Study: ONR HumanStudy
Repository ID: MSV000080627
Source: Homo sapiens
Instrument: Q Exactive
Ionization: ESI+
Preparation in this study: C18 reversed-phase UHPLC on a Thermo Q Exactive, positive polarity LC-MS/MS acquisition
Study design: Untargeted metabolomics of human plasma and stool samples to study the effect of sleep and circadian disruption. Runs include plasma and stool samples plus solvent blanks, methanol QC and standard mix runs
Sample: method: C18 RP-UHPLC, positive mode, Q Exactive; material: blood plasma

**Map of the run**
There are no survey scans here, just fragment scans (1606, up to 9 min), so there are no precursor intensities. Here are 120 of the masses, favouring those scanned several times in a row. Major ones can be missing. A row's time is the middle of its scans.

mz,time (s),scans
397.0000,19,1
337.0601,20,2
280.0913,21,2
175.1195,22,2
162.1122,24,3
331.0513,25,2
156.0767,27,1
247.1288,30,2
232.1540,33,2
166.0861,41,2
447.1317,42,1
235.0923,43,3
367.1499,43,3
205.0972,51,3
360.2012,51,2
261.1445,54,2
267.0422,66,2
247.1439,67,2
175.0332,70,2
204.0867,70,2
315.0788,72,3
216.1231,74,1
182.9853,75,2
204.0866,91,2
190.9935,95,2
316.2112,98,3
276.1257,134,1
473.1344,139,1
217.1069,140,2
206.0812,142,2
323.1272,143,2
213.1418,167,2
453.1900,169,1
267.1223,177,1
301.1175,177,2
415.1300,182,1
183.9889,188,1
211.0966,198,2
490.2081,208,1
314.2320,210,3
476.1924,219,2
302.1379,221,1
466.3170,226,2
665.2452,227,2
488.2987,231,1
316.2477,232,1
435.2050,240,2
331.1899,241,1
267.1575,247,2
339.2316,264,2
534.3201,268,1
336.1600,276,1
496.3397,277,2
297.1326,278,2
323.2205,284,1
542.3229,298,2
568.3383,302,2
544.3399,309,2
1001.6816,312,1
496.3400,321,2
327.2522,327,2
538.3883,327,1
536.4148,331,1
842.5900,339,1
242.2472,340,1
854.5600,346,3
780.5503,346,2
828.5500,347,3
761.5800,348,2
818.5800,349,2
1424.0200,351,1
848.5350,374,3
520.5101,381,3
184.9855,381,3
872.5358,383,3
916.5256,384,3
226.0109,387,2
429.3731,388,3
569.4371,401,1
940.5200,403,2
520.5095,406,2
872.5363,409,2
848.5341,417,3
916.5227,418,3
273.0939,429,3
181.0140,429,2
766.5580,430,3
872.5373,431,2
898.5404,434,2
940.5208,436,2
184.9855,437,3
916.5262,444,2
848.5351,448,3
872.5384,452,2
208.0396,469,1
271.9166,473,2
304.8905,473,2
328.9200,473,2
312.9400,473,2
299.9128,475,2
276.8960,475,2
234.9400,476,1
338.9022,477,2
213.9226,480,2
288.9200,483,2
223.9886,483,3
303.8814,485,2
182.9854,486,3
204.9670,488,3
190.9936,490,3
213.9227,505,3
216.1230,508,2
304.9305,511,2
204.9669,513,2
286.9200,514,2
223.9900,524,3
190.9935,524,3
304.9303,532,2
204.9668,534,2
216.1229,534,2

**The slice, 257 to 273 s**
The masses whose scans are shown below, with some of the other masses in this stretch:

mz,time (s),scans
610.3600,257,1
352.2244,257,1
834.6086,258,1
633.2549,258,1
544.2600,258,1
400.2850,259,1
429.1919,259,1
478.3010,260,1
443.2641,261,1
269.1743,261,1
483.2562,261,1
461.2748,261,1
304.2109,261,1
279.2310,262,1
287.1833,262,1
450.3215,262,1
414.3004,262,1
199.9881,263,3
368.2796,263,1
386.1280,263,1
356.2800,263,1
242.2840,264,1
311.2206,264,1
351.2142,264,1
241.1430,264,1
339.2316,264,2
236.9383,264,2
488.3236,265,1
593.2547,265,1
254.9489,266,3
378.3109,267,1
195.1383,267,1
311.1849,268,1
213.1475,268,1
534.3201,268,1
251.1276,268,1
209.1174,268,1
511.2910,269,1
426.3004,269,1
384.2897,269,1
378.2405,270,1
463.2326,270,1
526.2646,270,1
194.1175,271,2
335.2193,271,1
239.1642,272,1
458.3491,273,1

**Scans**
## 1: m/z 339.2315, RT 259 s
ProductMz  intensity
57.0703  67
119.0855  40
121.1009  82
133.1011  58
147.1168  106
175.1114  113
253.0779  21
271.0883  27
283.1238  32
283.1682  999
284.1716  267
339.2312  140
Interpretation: The ion is C23H31O2+.
Peak formulas, by exact mass: 57.0703 C4H9+ | 121.1009 C9H13+ | 133.1011 C10H13+ | 147.1168 C11H15+ | 175.1114 C12H15O+ | 283.1682 C19H23O2+ | 339.2312 precursor

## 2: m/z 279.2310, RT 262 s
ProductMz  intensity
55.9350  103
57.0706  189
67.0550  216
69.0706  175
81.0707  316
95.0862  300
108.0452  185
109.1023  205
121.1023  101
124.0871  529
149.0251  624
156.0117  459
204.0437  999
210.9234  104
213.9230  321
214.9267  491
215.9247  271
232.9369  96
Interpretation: The ion is C18H31O2+.

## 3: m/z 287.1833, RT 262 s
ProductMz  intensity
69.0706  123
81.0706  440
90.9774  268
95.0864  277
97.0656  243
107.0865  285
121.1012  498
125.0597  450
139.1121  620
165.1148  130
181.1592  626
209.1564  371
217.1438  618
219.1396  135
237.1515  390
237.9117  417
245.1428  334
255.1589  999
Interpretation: Fragments with one fitting formula: 121.1012 C9H13+, 107.0865 C8H11+, 95.0864 C7H11+, 81.0706 C6H9+, 69.0706 C5H9+. Ranked ion formulas (unconfirmed): C15H27O5+, score 0.30.

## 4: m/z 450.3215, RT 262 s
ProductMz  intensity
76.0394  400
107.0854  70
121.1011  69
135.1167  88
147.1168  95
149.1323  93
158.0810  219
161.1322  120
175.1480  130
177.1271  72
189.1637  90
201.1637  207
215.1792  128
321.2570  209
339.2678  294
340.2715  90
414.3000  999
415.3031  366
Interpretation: Glycoursodeoxycholic acid, C26H43NO5, [M+H]+, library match (level 2). SMILES CC(CCC(=O)NCC(=O)O)C1CCC2C3C(O)CC4CC(O)CCC4(C)C3CCC12C. (Steroids and steroid derivatives).
Peak formulas, by exact mass: 76.0394 C2H6NO2+ | 107.0854 C8H11+ | 121.1011 C9H13+ | 135.1167 C10H15+ | 147.1168 C11H15+ | 149.1323 C11H17+ | 158.0810 C7H12NO3+ from *C(C)CCC(=O)NCC(=O)O | 161.1322 C12H17+ | 175.1480 C13H19+ | 177.1271 C12H17O+ | 189.1637 C14H21+ | 201.1637 C15H21+ | 215.1792 C16H23+ | 321.2570 C24H33+ | 339.2678 C24H35O+ | 414.3000 C26H40NO3+

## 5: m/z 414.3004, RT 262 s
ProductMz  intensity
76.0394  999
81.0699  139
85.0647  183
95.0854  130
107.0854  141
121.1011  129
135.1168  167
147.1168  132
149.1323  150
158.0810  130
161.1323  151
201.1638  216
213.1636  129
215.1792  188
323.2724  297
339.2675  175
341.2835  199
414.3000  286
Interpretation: Appears at about the same time as scan 4, and the two masses fit one molecule, C26H43NO5, as [M+H]+ there and [M+H-2H2O]+ here. The ion is then C26H40NO3+.
Peak formulas, by exact mass: 76.0394 C2H6NO2+ | 81.0699 C6H9+ | 85.0647 C5H9O+ | 95.0854 C7H11+ | 107.0854 C8H11+ | 121.1011 C9H13+ | 135.1168 C10H15+ | 147.1168 C11H15+ | 149.1323 C11H17+ | 158.0810 C7H12NO3+ | 161.1323 C12H17+ | 201.1638 C15H21+ | 213.1636 C16H21+ | 215.1792 C16H23+ | 323.2724 C24H35+ | 339.2675 C24H35O+ | 341.2835 C24H37O+ | 414.3000 precursor

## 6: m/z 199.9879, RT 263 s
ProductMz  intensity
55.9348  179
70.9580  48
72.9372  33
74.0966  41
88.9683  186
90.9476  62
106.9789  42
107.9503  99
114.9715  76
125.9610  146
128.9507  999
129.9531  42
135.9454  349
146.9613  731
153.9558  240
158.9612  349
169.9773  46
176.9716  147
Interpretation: Likely inorganic or metal-containing ion.

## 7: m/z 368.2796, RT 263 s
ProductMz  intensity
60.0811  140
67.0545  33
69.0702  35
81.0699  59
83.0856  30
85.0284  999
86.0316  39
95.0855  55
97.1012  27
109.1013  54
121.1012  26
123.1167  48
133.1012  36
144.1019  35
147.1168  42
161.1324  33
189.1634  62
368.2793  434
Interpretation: The ion is C21H38NO4+. Class: Fatty Acyls.
Peak formulas, by exact mass: 60.0811 C3H10N+ | 81.0699 C6H9+ | 85.0284 C4H5O2+ | 95.0855 C7H11+ | 109.1013 C8H13+ | 123.1167 C9H15+ | 147.1168 C11H15+ | 189.1634 C14H21+ | 368.2793 precursor

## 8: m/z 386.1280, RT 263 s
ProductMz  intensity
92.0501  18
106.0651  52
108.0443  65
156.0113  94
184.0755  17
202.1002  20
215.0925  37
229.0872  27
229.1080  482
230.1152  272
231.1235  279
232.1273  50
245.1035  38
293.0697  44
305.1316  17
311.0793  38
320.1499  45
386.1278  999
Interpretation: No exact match. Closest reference: Sulfapyrazole, Cc1cc(NS(=O)(=O)c2ccc(N)cc2)n(-c2ccccc2)n1 ([M+H]+ 329.1067), shifted by +57.0215 (+C2H3NO). 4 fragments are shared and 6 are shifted. Likely C18H19N5O3S, observed as [M+H]+. The scaffold is a hypothesis.
Peak formulas, by exact mass: 92.0501 C6H6N+ | 106.0651 C7H8N+ | 108.0443 C6H6NO+ | 156.0113 C6H6NO2S+ | 215.0925 C11H11N4O+ | 229.1080 C12H13N4O+ | 230.1152 C12H14N4O+• | 231.1235 C12H15N4O+ | 293.0697 C12H13N4O3S+ | 386.1278 precursor

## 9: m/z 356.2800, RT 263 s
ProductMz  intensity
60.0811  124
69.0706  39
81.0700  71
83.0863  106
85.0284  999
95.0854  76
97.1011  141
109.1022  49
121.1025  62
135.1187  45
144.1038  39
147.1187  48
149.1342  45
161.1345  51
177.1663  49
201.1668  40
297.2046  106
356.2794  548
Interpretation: CAR 13:1, C20H37NO4, [M+H]+; acylcarnitine by its class-specific fragments.
Peak formulas, by exact mass: 60.0811 C3H10N+ | 81.0700 C6H9+ | 83.0863 C6H11+ | 85.0284 C4H5O2+ | 95.0854 C7H11+ | 97.1011 C7H13+ | 109.1022 C8H13+ | 297.2046 C17H29O4+ | 356.2794 precursor

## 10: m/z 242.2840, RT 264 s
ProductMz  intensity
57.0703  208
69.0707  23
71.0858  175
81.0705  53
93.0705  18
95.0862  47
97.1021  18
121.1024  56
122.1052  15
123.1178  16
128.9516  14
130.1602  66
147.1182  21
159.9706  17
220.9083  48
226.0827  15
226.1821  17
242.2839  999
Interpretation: The ion is C16H36N+. Class: Organonitrogen compounds. A better scan would help confirm this.
Peak formulas, by exact mass: 57.0703 C4H9+ | 69.0707 C5H9+ | 71.0858 C5H11+ | 97.1021 C7H13+ | 242.2839 precursor

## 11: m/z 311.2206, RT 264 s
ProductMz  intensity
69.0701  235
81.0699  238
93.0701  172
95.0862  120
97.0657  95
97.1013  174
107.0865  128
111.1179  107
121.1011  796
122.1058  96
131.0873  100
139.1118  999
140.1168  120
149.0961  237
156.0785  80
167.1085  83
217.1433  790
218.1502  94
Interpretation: Best ion formula, uncertain: C18H31O4+.
Peak formulas, by exact mass: 69.0701 C5H9+ | 81.0699 C6H9+ | 93.0701 C7H9+ | 95.0862 C7H11+ | 97.0657 C6H9O+ | 97.1013 C7H13+ | 107.0865 C8H11+ | 111.1179 C8H15+ | 121.1011 C9H13+ | 139.1118 C9H15O+ | 149.0961 C10H13O+ | 217.1433 C11H21O4+

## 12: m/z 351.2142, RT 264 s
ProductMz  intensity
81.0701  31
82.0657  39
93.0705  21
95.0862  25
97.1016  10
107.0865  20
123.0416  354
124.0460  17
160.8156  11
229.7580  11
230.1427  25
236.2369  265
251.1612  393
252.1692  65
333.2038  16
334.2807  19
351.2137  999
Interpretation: Best ion formula, uncertain: C20H31O5+. A better scan would help confirm this. Some main peaks are unassigned, so the spectrum may be mixed.

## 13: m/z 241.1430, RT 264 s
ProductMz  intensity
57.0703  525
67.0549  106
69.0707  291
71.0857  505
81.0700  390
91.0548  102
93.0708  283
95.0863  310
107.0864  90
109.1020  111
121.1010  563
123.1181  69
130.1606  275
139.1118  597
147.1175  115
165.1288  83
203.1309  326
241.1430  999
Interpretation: The ion is C13H21O4+.
Peak formulas, by exact mass: 57.0703 C4H9+ | 67.0549 C5H7+ | 69.0707 C5H9+ | 71.0857 C5H11+ | 81.0700 C6H9+ | 91.0548 C7H7+ | 93.0708 C7H9+ | 95.0863 C7H11+ | 107.0864 C8H11+ | 109.1020 C8H13+ | 121.1010 C9H13+ | 139.1118 C9H15O+ | 147.1175 C11H15+ | 241.1430 precursor

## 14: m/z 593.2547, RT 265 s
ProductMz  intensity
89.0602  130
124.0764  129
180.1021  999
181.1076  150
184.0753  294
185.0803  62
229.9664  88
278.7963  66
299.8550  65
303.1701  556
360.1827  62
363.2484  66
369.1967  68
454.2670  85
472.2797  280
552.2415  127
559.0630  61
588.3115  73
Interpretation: Fragments with one fitting formula: 124.0764 C7H10NO+, 89.0602 C4H9O2+.

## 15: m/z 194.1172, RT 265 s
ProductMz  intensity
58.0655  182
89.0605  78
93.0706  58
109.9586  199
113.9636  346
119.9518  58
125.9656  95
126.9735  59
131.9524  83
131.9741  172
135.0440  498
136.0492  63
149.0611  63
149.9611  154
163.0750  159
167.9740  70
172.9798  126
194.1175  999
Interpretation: The ion is C11H16NO2+.

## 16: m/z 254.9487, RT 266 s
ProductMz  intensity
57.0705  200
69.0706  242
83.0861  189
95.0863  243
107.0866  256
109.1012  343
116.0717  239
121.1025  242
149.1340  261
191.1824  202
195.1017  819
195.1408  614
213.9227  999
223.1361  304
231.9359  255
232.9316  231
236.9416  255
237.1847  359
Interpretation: Likely inorganic or metal-containing ion. A better scan would help confirm this.

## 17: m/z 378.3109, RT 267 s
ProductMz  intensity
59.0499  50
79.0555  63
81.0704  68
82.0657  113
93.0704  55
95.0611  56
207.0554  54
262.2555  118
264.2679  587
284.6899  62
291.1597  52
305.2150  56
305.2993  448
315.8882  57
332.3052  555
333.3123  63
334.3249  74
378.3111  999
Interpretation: Neutral losses: CH2O2 to 332.3052. Fragments with one fitting formula: 95.0611 C5H7N2+, 93.0704 C7H9+, 82.0657 C5H8N+, 81.0704 C6H9+, 59.0499 C3H7O+.

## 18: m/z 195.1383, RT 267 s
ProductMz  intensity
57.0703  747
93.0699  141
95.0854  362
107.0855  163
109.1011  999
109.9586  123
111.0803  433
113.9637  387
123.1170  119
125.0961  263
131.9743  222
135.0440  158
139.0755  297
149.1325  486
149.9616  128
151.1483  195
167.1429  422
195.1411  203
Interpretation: The ion is C12H19O2+.
Peak formulas, by exact mass: 57.0703 C4H9+ | 93.0699 C7H9+ | 95.0854 C7H11+ | 107.0855 C8H11+ | 109.1011 C8H13+ | 111.0803 C7H11O+ | 123.1170 C9H15+ | 125.0961 C8H13O+ | 139.0755 C8H11O2+ | 149.1325 C11H17+ | 151.1483 C11H19+ | 167.1429 C11H19O+

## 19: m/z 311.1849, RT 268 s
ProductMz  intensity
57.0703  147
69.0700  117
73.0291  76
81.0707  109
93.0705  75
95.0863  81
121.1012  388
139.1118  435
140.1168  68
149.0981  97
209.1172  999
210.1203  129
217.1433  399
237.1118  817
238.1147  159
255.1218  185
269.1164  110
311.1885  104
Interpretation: Best ion formula, uncertain: C17H27O5+.
Peak formulas, by exact mass: 57.0703 C4H9+ | 69.0700 C5H9+ | 73.0291 C3H5O2+ | 81.0707 C6H9+ | 93.0705 C7H9+ | 95.0863 C7H11+ | 121.1012 C9H13+ | 139.1118 C9H15O+ | 209.1172 C12H17O3+ | 217.1433 C11H21O4+ | 237.1118 C13H17O4+ | 255.1218 C13H19O5+ | 311.1885 precursor

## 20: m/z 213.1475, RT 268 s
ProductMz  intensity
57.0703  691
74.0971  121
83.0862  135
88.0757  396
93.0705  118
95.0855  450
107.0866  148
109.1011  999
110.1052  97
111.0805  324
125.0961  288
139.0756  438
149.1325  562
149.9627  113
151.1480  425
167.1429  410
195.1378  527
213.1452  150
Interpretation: Ion C12H21O3+, likely [M+H]+ of C12H20O3; structure open.
Peak formulas, by exact mass: 57.0703 C4H9+ | 83.0862 C6H11+ | 93.0705 C7H9+ | 95.0855 C7H11+ | 107.0866 C8H11+ | 109.1011 C8H13+ | 111.0805 C7H11O+ | 125.0961 C8H13O+ | 139.0756 C8H11O2+ | 149.1325 C11H17+ | 151.1480 C11H19+ | 167.1429 C11H19O+ | 195.1378 C12H19O2+

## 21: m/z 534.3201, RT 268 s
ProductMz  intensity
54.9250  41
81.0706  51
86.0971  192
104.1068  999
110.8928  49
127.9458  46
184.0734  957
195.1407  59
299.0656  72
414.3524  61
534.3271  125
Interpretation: Likely the lipid PC 18:2 (C26H48NO8P, [M+H]+).
Peak formulas, by exact mass: 81.0706 C6H9+ | 86.0971 C5H12N+ | 104.1068 C5H14NO+ | 184.0734 C5H15NO4P+

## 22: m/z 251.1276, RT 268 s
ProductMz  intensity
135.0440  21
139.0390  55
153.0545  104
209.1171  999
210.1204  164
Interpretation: The ion is C14H19O4+.
Ranked candidates: CCCCCc1oc(CCC(=O)O)c(C(=O)O)c1C as [M+H-H2O]+: 12% | (7-methoxy-2,2-dimethyl-3,4-dihydrochromen-6-yl) acetate, COc1cc2c(cc1OC(C)=O)CCC(C)(C)O2 as [M+H]+: 10% | something else: 78%
Peak formulas, by exact mass: 139.0390 C7H7O3+ | 153.0545 C8H9O3+ | 209.1171 C12H17O3+

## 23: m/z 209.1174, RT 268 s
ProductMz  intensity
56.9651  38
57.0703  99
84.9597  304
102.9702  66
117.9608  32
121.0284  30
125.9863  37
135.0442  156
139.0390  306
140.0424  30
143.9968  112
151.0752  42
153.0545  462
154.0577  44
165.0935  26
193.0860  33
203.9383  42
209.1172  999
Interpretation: Best ion formula, uncertain: C12H17O3+. Possibly formed in the source.
Peak formulas, by exact mass: 57.0703 C4H9+ | 121.0284 C7H5O2+ | 135.0442 C8H7O2+ | 139.0390 C7H7O3+ | 151.0752 C9H11O2+ | 153.0545 C8H9O3+ | 193.0860 C11H13O3+ | 209.1172 precursor

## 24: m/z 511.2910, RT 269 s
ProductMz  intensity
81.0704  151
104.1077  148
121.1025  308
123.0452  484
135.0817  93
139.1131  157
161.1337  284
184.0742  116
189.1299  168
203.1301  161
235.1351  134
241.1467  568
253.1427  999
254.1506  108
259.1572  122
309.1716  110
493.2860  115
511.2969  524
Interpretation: Fragments with one fitting formula: 104.1077 C5H14NO+, 81.0704 C6H9+.

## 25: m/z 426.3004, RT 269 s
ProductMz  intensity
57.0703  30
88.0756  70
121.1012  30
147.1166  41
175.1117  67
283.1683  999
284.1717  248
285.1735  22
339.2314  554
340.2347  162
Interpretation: The ion is C27H40NO3+. Class: Benzene and substituted derivatives.
Peak formulas, by exact mass: 88.0756 C4H10NO+ | 147.1166 C11H15+ | 175.1117 C12H15O+ | 283.1683 C19H23O2+ | 339.2314 C23H31O2+

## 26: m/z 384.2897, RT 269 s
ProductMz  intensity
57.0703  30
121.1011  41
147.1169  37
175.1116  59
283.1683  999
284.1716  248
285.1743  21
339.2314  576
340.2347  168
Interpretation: The ion is C25H38NO2+. Class: Benzene and substituted derivatives.
Peak formulas, by exact mass: 121.1011 C9H13+ | 175.1116 C12H15O+ | 283.1683 C19H23O2+ | 339.2314 C23H31O2+

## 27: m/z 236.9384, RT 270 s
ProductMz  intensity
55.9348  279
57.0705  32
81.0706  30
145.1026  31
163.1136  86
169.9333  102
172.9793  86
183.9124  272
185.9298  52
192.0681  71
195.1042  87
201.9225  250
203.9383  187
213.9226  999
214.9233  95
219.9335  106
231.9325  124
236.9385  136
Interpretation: Likely inorganic or metal-containing ion.

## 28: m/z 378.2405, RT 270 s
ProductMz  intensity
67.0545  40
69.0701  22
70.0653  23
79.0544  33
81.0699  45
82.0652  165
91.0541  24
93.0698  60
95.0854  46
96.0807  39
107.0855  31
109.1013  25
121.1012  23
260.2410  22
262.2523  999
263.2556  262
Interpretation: The ion is C18H37NO5P+.

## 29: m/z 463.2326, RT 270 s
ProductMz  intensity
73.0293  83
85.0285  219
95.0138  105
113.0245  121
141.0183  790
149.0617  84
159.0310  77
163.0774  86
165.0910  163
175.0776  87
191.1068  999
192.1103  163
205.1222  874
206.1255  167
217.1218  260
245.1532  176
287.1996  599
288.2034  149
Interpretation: The ion is C25H35O8+.
Peak formulas, by exact mass: 73.0293 C3H5O2+ | 85.0285 C4H5O2+ | 95.0138 C5H3O2+ | 141.0183 C6H5O4+ | 165.0910 C10H13O2+ | 191.1068 C12H15O2+ | 205.1222 C13H17O2+ | 217.1218 C14H17O2+ | 245.1532 C16H21O2+ | 287.1996 C19H27O2+

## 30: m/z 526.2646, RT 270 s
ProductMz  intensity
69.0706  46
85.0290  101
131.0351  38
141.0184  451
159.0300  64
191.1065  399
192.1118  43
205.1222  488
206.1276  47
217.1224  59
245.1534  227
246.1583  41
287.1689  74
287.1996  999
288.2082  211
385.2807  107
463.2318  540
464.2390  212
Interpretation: Ion C26H40NO10+, likely [M+NH4]+ of C26H36O10; structure open. Class: Prenol lipids.
Peak formulas, by exact mass: 69.0706 C5H9+ | 85.0290 C4H5O2+ | 141.0184 C6H5O4+ | 191.1065 C12H15O2+ | 205.1222 C13H17O2+ | 217.1224 C14H17O2+ | 245.1534 C16H21O2+ | 287.1996 C19H27O2+ | 288.2082 C19H28O2+• | 463.2318 C25H35O8+ | 464.2390 C25H36O8+•

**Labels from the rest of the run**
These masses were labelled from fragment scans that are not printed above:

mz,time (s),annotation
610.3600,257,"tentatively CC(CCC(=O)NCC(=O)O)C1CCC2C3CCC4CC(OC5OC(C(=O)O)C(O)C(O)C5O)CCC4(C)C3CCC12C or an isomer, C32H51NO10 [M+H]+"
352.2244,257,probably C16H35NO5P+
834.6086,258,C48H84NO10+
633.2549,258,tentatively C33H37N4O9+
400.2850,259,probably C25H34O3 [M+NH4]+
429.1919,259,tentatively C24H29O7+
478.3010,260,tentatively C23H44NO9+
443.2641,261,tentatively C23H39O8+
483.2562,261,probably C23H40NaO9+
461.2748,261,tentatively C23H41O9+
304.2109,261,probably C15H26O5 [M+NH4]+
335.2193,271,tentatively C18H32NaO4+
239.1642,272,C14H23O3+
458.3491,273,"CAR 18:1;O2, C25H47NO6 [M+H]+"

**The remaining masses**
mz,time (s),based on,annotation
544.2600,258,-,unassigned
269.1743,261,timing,probably [M+H-H2O]+ of the molecule that gives 304.2109 (C15H26O5)
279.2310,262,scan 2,probably C18H31O2+
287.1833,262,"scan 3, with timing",probably [M+H]+ of the molecule that gives 304.2109 (C15H26O5)
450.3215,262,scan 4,"putatively Glycoursodeoxycholic acid, C26H43NO5 [M+H]+"
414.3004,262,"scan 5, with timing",probably [M+H-2H2O]+ of the molecule that gives 450.3215 (putatively Glycoursodeoxycholic acid)
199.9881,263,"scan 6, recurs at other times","probably an inorganic or metal-containing ion (perhaps background, or a peak's tail)"
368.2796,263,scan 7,C21H38NO4+
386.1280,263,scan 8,probably C18H19N5O3S [M+H]+
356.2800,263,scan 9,"CAR 13:1, C20H37NO4 [M+H]+"
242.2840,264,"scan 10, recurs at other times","probably C16H36N+ (perhaps background, or a peak's tail)"
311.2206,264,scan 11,tentatively C18H31O4+
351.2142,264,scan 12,tentatively C20H31O5+ (the spectrum may be mixed)
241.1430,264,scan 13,C13H21O4+
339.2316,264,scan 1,C23H31O2+
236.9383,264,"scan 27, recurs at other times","probably an inorganic or metal-containing ion (perhaps background, or a peak's tail)"
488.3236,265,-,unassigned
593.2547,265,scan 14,unassigned
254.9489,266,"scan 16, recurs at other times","probably an inorganic or metal-containing ion (perhaps background, or a peak's tail)"
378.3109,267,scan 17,unassigned
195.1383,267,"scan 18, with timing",probably [M+H-H2O]+ of the molecule that gives 213.1475 (C12H20O3)
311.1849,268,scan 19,tentatively C17H27O5+
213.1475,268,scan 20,probably C12H20O3 [M+H]+
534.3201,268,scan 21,"likely PC 18:2, C26H48NO8P [M+H]+"
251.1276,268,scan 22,C14H19O4+
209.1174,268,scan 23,tentatively C12H17O3+
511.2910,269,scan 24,unassigned
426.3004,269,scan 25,C27H40NO3+
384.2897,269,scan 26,C25H38NO2+
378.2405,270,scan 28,probably C18H37NO5P+
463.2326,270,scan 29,C25H35O8+
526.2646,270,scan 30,probably C26H36O10 [M+NH4]+
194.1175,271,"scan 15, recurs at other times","probably C11H16NO2+ (perhaps background, or a peak's tail)"

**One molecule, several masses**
- At 261 s, 3 masses probably come from one molecule, C15H26O5: 304.2109 [M+NH4]+, 287.1833 [M+H]+ and 269.1743 [M+H-H2O]+.
- At 262 s, 2 masses probably come from one molecule, putatively Glycoursodeoxycholic acid (C26H43NO5): 450.3215 [M+H]+ and 414.3004 [M+H-2H2O]+.
- At 268 s, 2 masses probably come from one molecule, C12H20O3: 213.1475 [M+H]+ and 195.1383 [M+H-H2O]+.